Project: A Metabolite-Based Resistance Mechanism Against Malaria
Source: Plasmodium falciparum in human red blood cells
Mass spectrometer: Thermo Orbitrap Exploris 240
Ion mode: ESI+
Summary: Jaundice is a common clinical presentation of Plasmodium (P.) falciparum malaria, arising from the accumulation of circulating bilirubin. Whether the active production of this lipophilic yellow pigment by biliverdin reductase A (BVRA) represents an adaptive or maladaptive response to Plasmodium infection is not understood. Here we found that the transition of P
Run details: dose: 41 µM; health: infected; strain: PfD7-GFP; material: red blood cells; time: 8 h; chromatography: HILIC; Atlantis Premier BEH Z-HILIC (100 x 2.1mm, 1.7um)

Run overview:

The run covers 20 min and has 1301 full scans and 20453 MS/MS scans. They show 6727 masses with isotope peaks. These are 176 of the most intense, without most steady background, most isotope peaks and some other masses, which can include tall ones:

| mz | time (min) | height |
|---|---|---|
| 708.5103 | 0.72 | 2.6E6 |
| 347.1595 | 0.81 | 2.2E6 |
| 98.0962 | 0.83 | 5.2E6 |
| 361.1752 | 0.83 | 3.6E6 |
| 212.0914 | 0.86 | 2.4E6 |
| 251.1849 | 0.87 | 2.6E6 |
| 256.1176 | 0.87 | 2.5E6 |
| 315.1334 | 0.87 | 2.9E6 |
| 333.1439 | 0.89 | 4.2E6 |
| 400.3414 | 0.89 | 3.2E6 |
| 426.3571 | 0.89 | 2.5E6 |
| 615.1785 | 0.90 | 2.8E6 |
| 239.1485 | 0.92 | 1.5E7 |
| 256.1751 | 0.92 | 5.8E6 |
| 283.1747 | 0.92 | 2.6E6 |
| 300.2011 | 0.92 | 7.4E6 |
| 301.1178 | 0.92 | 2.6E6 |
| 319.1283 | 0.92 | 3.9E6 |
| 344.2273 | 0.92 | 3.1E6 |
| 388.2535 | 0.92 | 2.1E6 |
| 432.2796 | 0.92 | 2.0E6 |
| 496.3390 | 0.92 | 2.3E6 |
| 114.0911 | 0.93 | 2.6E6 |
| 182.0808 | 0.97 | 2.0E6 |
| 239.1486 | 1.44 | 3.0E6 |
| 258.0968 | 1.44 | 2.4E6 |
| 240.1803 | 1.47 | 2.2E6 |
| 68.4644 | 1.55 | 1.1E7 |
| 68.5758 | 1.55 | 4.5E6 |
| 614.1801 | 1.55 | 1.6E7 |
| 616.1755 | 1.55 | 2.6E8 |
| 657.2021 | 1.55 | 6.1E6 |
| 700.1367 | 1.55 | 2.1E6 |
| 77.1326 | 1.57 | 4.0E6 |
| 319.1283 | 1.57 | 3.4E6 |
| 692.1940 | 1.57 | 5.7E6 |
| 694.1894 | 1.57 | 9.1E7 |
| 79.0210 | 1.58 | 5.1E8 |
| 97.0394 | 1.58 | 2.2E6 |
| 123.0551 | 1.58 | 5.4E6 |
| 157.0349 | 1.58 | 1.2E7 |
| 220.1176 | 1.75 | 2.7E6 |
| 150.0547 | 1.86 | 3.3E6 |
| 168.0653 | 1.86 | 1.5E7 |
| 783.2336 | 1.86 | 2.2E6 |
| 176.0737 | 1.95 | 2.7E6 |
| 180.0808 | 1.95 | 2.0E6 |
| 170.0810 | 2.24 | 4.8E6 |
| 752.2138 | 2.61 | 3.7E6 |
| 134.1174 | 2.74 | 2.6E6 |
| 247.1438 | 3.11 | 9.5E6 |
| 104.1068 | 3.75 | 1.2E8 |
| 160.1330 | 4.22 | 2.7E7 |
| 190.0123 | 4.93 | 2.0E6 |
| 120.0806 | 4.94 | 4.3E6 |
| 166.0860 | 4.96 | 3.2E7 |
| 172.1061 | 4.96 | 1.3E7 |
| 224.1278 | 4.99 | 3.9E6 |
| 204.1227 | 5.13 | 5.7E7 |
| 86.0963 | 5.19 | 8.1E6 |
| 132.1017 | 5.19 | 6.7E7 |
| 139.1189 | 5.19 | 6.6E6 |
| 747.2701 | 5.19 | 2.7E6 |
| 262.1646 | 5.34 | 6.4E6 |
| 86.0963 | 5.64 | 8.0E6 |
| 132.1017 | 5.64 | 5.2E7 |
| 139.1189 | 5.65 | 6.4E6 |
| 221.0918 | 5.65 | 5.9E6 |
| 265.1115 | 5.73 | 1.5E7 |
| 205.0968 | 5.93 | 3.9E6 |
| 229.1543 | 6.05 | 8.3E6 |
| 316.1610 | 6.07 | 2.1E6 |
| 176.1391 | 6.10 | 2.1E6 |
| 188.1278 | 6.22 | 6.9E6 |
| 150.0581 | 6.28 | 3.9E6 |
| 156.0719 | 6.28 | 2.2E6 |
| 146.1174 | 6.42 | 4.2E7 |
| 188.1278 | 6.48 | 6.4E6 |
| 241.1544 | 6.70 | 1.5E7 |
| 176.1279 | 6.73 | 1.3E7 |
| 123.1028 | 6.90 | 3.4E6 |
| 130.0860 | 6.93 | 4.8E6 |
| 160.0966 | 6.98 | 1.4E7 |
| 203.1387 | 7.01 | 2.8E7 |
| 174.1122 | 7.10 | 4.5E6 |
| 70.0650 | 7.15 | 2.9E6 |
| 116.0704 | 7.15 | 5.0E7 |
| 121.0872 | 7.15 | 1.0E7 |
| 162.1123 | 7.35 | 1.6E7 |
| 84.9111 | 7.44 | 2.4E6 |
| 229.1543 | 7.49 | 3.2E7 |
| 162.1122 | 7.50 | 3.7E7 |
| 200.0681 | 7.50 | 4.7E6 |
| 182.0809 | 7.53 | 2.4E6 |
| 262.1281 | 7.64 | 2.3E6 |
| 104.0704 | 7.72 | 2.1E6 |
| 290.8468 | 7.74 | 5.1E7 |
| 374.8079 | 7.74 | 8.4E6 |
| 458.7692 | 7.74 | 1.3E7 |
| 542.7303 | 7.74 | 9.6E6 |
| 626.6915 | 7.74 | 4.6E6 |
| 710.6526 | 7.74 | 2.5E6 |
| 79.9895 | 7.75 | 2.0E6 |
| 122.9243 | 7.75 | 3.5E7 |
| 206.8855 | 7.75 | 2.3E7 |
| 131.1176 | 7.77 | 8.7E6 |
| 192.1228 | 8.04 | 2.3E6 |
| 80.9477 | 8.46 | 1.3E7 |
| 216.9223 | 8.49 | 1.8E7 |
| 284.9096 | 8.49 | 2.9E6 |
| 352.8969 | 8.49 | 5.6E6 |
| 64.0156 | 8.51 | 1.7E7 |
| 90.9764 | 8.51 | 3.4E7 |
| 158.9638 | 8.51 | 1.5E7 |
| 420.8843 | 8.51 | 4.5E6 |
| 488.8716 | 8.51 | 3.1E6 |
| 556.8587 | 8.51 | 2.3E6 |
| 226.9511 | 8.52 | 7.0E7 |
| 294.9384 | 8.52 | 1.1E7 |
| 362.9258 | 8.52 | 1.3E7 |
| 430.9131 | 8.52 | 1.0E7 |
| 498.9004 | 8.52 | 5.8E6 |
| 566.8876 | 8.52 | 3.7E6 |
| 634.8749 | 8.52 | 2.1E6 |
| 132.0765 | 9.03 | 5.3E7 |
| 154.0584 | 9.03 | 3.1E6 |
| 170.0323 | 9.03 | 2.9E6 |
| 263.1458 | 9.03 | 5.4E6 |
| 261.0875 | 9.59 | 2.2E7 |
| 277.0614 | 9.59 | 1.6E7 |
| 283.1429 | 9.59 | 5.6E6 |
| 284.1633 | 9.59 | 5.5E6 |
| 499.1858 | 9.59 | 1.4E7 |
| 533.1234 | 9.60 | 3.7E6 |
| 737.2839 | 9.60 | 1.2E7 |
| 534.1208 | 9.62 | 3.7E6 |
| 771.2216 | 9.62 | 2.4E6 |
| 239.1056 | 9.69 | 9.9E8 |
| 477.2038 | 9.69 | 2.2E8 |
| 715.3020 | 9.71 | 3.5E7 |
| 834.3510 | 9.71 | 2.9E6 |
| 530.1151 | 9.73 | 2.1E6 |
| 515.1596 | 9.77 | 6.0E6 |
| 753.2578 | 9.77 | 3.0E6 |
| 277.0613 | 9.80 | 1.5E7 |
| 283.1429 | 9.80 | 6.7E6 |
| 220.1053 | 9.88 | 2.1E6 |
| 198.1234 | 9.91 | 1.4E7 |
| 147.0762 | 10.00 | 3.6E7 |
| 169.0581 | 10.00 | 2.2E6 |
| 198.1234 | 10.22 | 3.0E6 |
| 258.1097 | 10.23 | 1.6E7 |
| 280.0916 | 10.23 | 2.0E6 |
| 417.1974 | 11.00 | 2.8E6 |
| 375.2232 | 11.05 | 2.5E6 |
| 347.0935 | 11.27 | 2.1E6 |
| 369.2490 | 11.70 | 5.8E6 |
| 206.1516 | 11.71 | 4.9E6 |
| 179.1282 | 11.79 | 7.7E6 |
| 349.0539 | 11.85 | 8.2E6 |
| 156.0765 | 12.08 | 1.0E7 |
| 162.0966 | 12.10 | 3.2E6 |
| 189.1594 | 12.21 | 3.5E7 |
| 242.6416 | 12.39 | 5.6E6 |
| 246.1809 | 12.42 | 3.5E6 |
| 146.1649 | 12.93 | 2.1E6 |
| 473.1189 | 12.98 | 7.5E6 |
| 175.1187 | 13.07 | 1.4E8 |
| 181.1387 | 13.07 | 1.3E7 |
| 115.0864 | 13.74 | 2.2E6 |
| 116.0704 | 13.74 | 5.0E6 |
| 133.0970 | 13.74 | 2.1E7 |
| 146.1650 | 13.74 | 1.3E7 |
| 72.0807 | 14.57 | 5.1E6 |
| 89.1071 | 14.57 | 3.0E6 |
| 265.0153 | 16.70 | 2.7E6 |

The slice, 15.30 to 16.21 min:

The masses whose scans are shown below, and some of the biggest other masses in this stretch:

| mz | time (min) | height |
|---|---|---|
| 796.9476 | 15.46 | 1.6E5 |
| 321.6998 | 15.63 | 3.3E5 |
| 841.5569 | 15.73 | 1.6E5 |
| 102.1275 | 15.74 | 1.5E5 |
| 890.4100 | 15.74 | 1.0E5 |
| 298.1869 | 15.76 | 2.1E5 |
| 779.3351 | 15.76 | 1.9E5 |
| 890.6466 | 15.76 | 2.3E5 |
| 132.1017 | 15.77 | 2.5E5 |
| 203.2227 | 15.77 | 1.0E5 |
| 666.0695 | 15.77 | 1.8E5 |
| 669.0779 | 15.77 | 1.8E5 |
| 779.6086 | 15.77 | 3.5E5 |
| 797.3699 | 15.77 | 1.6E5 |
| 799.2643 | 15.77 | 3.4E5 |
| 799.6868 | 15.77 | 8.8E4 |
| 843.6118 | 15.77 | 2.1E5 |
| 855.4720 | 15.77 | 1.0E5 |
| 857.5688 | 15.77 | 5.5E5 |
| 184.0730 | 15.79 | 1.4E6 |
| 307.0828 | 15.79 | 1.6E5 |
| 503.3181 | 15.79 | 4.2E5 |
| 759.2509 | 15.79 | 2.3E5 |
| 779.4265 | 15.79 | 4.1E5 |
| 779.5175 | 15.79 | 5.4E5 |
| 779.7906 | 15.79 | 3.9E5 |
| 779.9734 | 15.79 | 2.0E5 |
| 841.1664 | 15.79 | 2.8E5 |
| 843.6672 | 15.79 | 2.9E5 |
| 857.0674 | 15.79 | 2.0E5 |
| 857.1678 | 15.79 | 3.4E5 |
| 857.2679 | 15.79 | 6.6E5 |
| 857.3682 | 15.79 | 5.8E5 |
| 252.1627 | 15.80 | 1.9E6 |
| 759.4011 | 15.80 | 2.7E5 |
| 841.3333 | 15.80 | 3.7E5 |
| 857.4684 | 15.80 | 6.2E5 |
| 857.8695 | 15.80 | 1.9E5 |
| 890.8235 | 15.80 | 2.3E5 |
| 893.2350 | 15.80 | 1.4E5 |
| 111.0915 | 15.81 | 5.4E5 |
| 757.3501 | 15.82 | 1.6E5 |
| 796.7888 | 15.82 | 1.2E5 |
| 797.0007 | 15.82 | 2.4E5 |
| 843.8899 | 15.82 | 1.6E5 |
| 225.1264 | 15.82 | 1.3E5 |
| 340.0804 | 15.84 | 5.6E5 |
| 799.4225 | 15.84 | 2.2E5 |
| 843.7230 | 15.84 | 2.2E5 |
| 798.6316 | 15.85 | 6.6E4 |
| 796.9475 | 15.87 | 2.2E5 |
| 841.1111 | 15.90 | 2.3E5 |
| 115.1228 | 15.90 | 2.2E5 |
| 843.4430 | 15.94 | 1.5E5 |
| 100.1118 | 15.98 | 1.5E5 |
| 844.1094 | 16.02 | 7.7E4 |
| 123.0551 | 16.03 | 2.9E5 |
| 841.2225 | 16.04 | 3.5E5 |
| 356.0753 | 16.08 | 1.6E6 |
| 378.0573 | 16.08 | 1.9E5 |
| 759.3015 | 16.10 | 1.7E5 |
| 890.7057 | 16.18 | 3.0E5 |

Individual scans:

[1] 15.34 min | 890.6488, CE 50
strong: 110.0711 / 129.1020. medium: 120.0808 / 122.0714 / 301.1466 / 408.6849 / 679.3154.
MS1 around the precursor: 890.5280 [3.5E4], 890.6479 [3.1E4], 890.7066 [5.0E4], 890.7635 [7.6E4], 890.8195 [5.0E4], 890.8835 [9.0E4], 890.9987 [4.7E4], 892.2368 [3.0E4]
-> No formula scored well. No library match. The spectrum may be mixed.

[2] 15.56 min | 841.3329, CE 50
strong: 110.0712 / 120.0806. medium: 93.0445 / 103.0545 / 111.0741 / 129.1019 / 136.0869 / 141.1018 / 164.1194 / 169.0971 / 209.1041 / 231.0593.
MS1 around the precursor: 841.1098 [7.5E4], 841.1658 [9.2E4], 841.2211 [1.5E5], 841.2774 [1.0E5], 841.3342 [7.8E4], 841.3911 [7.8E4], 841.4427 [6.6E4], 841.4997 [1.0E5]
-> No formula scored well. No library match. The spectrum may be mixed.

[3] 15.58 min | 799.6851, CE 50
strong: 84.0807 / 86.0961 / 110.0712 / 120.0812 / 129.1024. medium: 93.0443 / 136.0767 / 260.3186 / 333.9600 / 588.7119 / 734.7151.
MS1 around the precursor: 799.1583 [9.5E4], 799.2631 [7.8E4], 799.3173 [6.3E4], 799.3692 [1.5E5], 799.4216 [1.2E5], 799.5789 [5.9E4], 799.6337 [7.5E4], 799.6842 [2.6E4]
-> No formula scored well. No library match. The spectrum may be mixed.

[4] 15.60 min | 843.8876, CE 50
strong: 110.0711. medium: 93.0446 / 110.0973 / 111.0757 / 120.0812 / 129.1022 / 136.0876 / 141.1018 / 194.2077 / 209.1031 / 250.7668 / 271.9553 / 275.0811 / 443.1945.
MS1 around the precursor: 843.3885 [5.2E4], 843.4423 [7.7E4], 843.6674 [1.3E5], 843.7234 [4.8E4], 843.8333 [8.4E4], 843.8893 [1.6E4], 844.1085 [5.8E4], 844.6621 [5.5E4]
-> No formula scored well. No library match. The spectrum may be mixed.

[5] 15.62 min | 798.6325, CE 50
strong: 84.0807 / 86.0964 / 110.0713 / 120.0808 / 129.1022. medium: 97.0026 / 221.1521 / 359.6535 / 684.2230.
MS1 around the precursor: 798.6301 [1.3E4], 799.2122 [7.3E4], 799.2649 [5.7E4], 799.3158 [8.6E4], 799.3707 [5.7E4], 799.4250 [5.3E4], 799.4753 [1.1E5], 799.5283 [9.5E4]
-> No formula scored well. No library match. The spectrum may be mixed.

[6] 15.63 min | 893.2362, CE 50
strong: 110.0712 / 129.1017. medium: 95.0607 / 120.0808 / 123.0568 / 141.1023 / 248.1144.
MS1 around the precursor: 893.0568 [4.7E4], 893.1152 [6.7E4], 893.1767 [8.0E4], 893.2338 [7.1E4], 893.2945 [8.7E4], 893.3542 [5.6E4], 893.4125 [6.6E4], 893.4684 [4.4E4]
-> No formula scored well. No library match. The spectrum may be mixed.

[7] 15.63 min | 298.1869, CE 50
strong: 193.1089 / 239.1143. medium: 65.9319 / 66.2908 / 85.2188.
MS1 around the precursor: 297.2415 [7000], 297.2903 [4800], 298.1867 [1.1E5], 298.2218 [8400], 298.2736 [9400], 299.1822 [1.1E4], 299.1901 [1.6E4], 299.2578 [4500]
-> Ion formula probably C13H24N5O3+.
Annotated peaks: 193.1089 C9H13N4O+ | 239.1143 C10H15N4O3+ (loss of C3H9N)

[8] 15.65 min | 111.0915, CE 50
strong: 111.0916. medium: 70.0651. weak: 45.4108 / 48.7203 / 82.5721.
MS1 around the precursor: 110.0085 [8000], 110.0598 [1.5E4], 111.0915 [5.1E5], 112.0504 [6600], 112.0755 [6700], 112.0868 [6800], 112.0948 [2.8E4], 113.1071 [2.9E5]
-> Ion formula C6H11N2+; adduct and structure open. This scan alone may not settle the call.
Annotated peaks: 70.0651 C4H8N+ (loss of C2H3N) | 111.0916 C6H11N2+ precursor

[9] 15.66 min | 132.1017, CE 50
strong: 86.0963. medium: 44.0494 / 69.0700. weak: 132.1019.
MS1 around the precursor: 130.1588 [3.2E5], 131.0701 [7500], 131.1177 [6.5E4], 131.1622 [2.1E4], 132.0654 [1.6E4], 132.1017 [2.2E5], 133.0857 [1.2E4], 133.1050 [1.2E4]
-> Likely Leucine, CC(C)CC(N)C(=O)O or a close isomer (C6H13NO2, [M+H]+). Likely class: Carboxylic acids and derivatives.
Annotated peaks: 44.0494 C2H6N+ (loss of C4H8O2) | 69.0700 C5H9+ (loss of CH5NO2) | 86.0963 C5H12N+ (loss of CH2O2) | 132.1019 C6H14NO2+ precursor

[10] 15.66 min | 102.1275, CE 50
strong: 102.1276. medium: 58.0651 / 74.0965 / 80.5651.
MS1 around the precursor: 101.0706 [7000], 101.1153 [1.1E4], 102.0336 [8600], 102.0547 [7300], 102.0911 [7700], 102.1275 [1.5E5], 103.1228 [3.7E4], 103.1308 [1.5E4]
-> Ion C6H16N+, likely [M+H]+ of C6H15N; structure open. Likely class: Organonitrogen compounds.
Annotated peaks: 58.0651 C3H8N+ (loss of C3H8) | 74.0965 C4H12N+ (loss of C2H4) | 102.1276 C6H16N+ precursor
Ranked candidates for C6H15N [M+H]+: Triethylamine, CCN(CC)CC (50%) | other (50%)

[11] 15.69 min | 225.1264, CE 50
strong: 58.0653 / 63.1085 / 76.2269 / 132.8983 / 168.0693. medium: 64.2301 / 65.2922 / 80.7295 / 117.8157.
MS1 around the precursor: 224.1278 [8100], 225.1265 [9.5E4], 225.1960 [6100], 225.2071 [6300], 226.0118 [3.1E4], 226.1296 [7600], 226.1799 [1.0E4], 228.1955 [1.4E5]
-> Ion C8H21N2O3S+, likely [M+H]+ of C8H20N2O3S; structure open. Some main peaks are unassigned, so the spectrum may be mixed.

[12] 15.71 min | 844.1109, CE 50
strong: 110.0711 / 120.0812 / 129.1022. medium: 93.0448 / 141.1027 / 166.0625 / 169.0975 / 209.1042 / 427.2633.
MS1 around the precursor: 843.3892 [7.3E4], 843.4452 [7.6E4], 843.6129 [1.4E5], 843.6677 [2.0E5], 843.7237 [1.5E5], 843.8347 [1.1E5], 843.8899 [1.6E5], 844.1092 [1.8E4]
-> No formula scored well. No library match. The spectrum may be mixed.

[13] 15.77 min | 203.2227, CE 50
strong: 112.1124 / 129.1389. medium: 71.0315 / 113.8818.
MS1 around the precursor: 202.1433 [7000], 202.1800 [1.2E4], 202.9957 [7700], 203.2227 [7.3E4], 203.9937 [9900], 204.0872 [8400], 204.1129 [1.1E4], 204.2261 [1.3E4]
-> Ion formula C10H27N4+; adduct and structure open. Some main peaks are unassigned, so the spectrum may be mixed.

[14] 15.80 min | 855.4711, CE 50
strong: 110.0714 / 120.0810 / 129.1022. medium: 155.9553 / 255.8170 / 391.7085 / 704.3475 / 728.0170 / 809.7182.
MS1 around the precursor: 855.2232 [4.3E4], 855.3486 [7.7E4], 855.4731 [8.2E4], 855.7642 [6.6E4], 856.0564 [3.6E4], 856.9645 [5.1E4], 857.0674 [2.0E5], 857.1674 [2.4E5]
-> No formula scored well. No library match. The spectrum may be mixed.

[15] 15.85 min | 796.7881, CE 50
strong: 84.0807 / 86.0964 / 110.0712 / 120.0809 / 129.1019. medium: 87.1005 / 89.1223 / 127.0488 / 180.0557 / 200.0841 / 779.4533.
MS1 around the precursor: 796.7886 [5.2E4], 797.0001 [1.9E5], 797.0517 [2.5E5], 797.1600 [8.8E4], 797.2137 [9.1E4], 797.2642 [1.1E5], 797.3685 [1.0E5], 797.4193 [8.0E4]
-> No formula scored well. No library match. The spectrum may be mixed.

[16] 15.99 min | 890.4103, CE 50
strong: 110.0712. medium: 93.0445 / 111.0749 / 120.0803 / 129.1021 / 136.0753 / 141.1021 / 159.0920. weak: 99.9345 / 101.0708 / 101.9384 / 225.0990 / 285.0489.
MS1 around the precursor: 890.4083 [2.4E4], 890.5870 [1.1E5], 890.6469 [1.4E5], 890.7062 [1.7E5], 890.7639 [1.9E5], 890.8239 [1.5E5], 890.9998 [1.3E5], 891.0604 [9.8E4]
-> No formula scored well. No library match. The spectrum may be mixed.

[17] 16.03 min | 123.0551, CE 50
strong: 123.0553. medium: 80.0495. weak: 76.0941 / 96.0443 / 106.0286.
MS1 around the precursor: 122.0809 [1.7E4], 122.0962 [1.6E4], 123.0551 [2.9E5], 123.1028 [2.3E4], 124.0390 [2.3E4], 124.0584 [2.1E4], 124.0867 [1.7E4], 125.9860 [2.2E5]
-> Nicotinamide, NC(=O)c1cccnc1; C6H6N2O, [M+H]+. No standard was run. Likely class: Pyridines and derivatives.
Annotated peaks: 80.0495 C5H6N+ (loss of HNCO) | 96.0443 C5H6NO+ (loss of HCN) | 106.0286 C6H4NO+ (loss of NH3) | 123.0553 C6H7N2O+ precursor
Ranked candidates for C6H6N2O [M+H]+: Nicotinamide, NC(=O)c1cccnc1 (91%) | other (9%)

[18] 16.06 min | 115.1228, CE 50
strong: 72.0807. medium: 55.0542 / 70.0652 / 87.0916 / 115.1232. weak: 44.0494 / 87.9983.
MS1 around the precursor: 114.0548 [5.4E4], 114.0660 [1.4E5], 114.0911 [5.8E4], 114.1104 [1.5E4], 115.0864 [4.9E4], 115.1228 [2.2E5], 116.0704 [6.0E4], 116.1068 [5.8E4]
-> Ion C6H15N2+, likely [M+H]+ of C6H14N2; structure open.
Annotated peaks: 44.0494 C2H6N+ (loss of C4H9N) | 55.0542 C4H7+ (loss of C2H8N2) | 70.0652 C4H8N+ (loss of C2H7N) | 72.0807 C4H10N+ (loss of C2H5N) | 87.0916 C4H11N2+ (loss of C2H4) | 115.1232 C6H15N2+ precursor
Ranked candidates for C6H14N2 [M+H]+: 2,4,5-trimethylimidazolidine, CC1NC(C)C(C)N1 (5%) | 2-methyl-1,3-diazepane, CC1NCCCCN1 (4%) | N'-ethenylbutane-1,4-diamine, C=CNCCCCN (4%) | 2-(aziridin-1-yl)-2-methylpropan-1-amine, CC(C)(CN)N1CC1 (3%) | other (84%)

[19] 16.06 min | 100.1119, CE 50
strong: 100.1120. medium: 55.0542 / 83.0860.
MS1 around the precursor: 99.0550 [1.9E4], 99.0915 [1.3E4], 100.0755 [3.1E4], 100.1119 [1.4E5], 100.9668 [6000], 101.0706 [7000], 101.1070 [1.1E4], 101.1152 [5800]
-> Ion formula C6H14N+; adduct and structure open.
Annotated peaks: 55.0542 C4H7+ (loss of C2H7N) | 83.0860 C6H11+ (loss of NH3) | 100.1120 C6H14N+ precursor

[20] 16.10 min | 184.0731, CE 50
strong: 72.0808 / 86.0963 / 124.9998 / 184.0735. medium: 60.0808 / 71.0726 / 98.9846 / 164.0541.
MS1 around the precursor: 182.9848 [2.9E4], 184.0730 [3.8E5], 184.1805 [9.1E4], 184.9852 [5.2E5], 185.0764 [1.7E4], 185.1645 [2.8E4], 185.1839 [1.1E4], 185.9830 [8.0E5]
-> Ion formula C5H15NO4P+; adduct and structure open.
Annotated peaks: 60.0808 C3H10N+ | 72.0808 C4H10N+ | 86.0963 C5H12N+ (loss of H3PO4) | 98.9846 H4O4P+ (loss of C5H11N) | 124.9998 C2H6O4P+ (loss of C3H9N) | 184.0735 C5H15NO4P+ precursor

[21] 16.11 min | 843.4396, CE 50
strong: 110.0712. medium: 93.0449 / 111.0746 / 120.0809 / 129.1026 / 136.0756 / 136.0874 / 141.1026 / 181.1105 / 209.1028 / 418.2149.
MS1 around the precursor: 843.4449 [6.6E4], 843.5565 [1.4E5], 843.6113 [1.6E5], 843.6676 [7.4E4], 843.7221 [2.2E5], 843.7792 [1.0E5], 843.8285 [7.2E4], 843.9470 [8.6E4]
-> No formula scored well. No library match. The spectrum may be mixed.

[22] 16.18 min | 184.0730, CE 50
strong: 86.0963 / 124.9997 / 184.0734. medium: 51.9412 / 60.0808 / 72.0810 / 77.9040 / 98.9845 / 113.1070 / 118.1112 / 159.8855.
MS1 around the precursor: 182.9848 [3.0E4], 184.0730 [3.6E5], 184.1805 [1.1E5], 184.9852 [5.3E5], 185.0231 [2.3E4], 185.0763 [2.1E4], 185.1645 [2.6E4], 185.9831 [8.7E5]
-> Phosphocholine, C[N+](C)(C)CCOP(=O)([O-])O; C5H15NO4P, [M]+. No standard was run.
Annotated peaks: 60.0808 C3H10N+ protonated trimethylamine | 72.0810 C4H10N+ | 86.0963 C5H12N+ (loss of H3PO4) | 98.9845 H4O4P+ (loss of C5H11N) | 124.9997 C2H6O4P+ (loss of C3H9N) | 184.0734 C5H15NO4P+ precursor
Ranked candidates for C5H14NO4P [M]+: Phosphocholine, C[N+](C)(C)CCOP(=O)([O-])O (95%) | other (5%)

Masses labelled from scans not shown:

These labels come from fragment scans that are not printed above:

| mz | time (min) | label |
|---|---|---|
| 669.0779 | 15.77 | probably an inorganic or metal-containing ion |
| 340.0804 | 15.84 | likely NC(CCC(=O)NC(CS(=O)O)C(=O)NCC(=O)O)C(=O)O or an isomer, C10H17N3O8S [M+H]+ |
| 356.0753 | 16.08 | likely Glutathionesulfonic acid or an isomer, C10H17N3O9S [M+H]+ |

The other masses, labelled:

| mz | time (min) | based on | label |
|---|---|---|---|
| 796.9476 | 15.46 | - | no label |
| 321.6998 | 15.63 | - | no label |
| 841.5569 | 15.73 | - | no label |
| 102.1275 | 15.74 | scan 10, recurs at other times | probably C6H15N [M+H]+ (perhaps background, or a peak's tail) |
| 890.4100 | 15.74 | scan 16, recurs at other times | no label (perhaps background, or a peak's tail) |
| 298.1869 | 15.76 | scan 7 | tentatively C13H24N5O3+ |
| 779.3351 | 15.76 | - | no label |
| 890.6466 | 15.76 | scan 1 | no label |
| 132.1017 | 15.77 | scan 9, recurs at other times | likely Leucine or an isomer, C6H13NO2 [M+H]+ (perhaps background, or a peak's tail) |
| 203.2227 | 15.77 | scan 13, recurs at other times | probably C10H27N4+ (the spectrum may be mixed) (perhaps background, or a peak's tail) |
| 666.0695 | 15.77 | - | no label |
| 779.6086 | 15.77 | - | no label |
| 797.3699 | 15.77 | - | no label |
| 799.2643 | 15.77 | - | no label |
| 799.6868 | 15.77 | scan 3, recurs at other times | no label (perhaps background, or a peak's tail) |
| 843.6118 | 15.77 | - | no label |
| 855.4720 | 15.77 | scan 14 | no label |
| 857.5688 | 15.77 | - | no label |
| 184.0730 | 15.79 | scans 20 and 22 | Phosphocholine, C5H15NO4P [M]+ |
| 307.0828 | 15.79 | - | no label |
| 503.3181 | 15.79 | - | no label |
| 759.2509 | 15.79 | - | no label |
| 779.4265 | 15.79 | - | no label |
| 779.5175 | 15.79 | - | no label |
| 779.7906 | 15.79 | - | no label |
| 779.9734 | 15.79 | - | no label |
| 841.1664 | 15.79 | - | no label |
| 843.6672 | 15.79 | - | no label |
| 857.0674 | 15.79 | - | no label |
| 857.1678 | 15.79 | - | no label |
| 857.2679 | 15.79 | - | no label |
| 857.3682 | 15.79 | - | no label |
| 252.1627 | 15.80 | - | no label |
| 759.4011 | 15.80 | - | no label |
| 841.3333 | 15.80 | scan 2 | no label |
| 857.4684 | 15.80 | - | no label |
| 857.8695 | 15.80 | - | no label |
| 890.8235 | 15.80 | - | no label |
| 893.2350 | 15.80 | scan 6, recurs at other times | no label (perhaps background, or a peak's tail) |
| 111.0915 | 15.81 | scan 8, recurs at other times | probably C6H11N2+ (perhaps background, or a peak's tail) |
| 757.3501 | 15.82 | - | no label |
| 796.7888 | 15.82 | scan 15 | no label |
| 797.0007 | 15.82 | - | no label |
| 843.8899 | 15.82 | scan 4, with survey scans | probably an isotope peak of 843.5558 |
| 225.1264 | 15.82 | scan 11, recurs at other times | probably C8H20N2O3S [M+H]+ (the spectrum may be mixed) (perhaps background, or a peak's tail) |
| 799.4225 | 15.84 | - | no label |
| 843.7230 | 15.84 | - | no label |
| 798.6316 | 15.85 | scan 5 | no label |
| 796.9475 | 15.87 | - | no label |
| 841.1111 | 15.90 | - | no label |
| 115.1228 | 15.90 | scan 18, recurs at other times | probably C6H14N2 [M+H]+ (perhaps background, or a peak's tail) |
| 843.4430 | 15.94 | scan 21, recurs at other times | no label (perhaps background, or a peak's tail) |
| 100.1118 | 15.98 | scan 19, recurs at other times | C6H14N+ (perhaps background, or a peak's tail) |
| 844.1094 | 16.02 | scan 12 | no label |
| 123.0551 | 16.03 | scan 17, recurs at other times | Nicotinamide, C6H6N2O [M+H]+ (perhaps background, or a peak's tail) |
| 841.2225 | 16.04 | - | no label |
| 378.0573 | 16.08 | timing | probably [M+Na]+ of the molecule that gives 356.0753 (likely Glutathionesulfonic acid or an isomer) |
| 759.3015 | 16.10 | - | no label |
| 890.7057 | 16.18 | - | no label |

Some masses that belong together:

- At 16.08 min, 2 masses probably come from one molecule, likely Glutathionesulfonic acid or an isomer (C10H17N3O9S): 356.0753 [M+H]+ and 378.0573 [M+Na]+.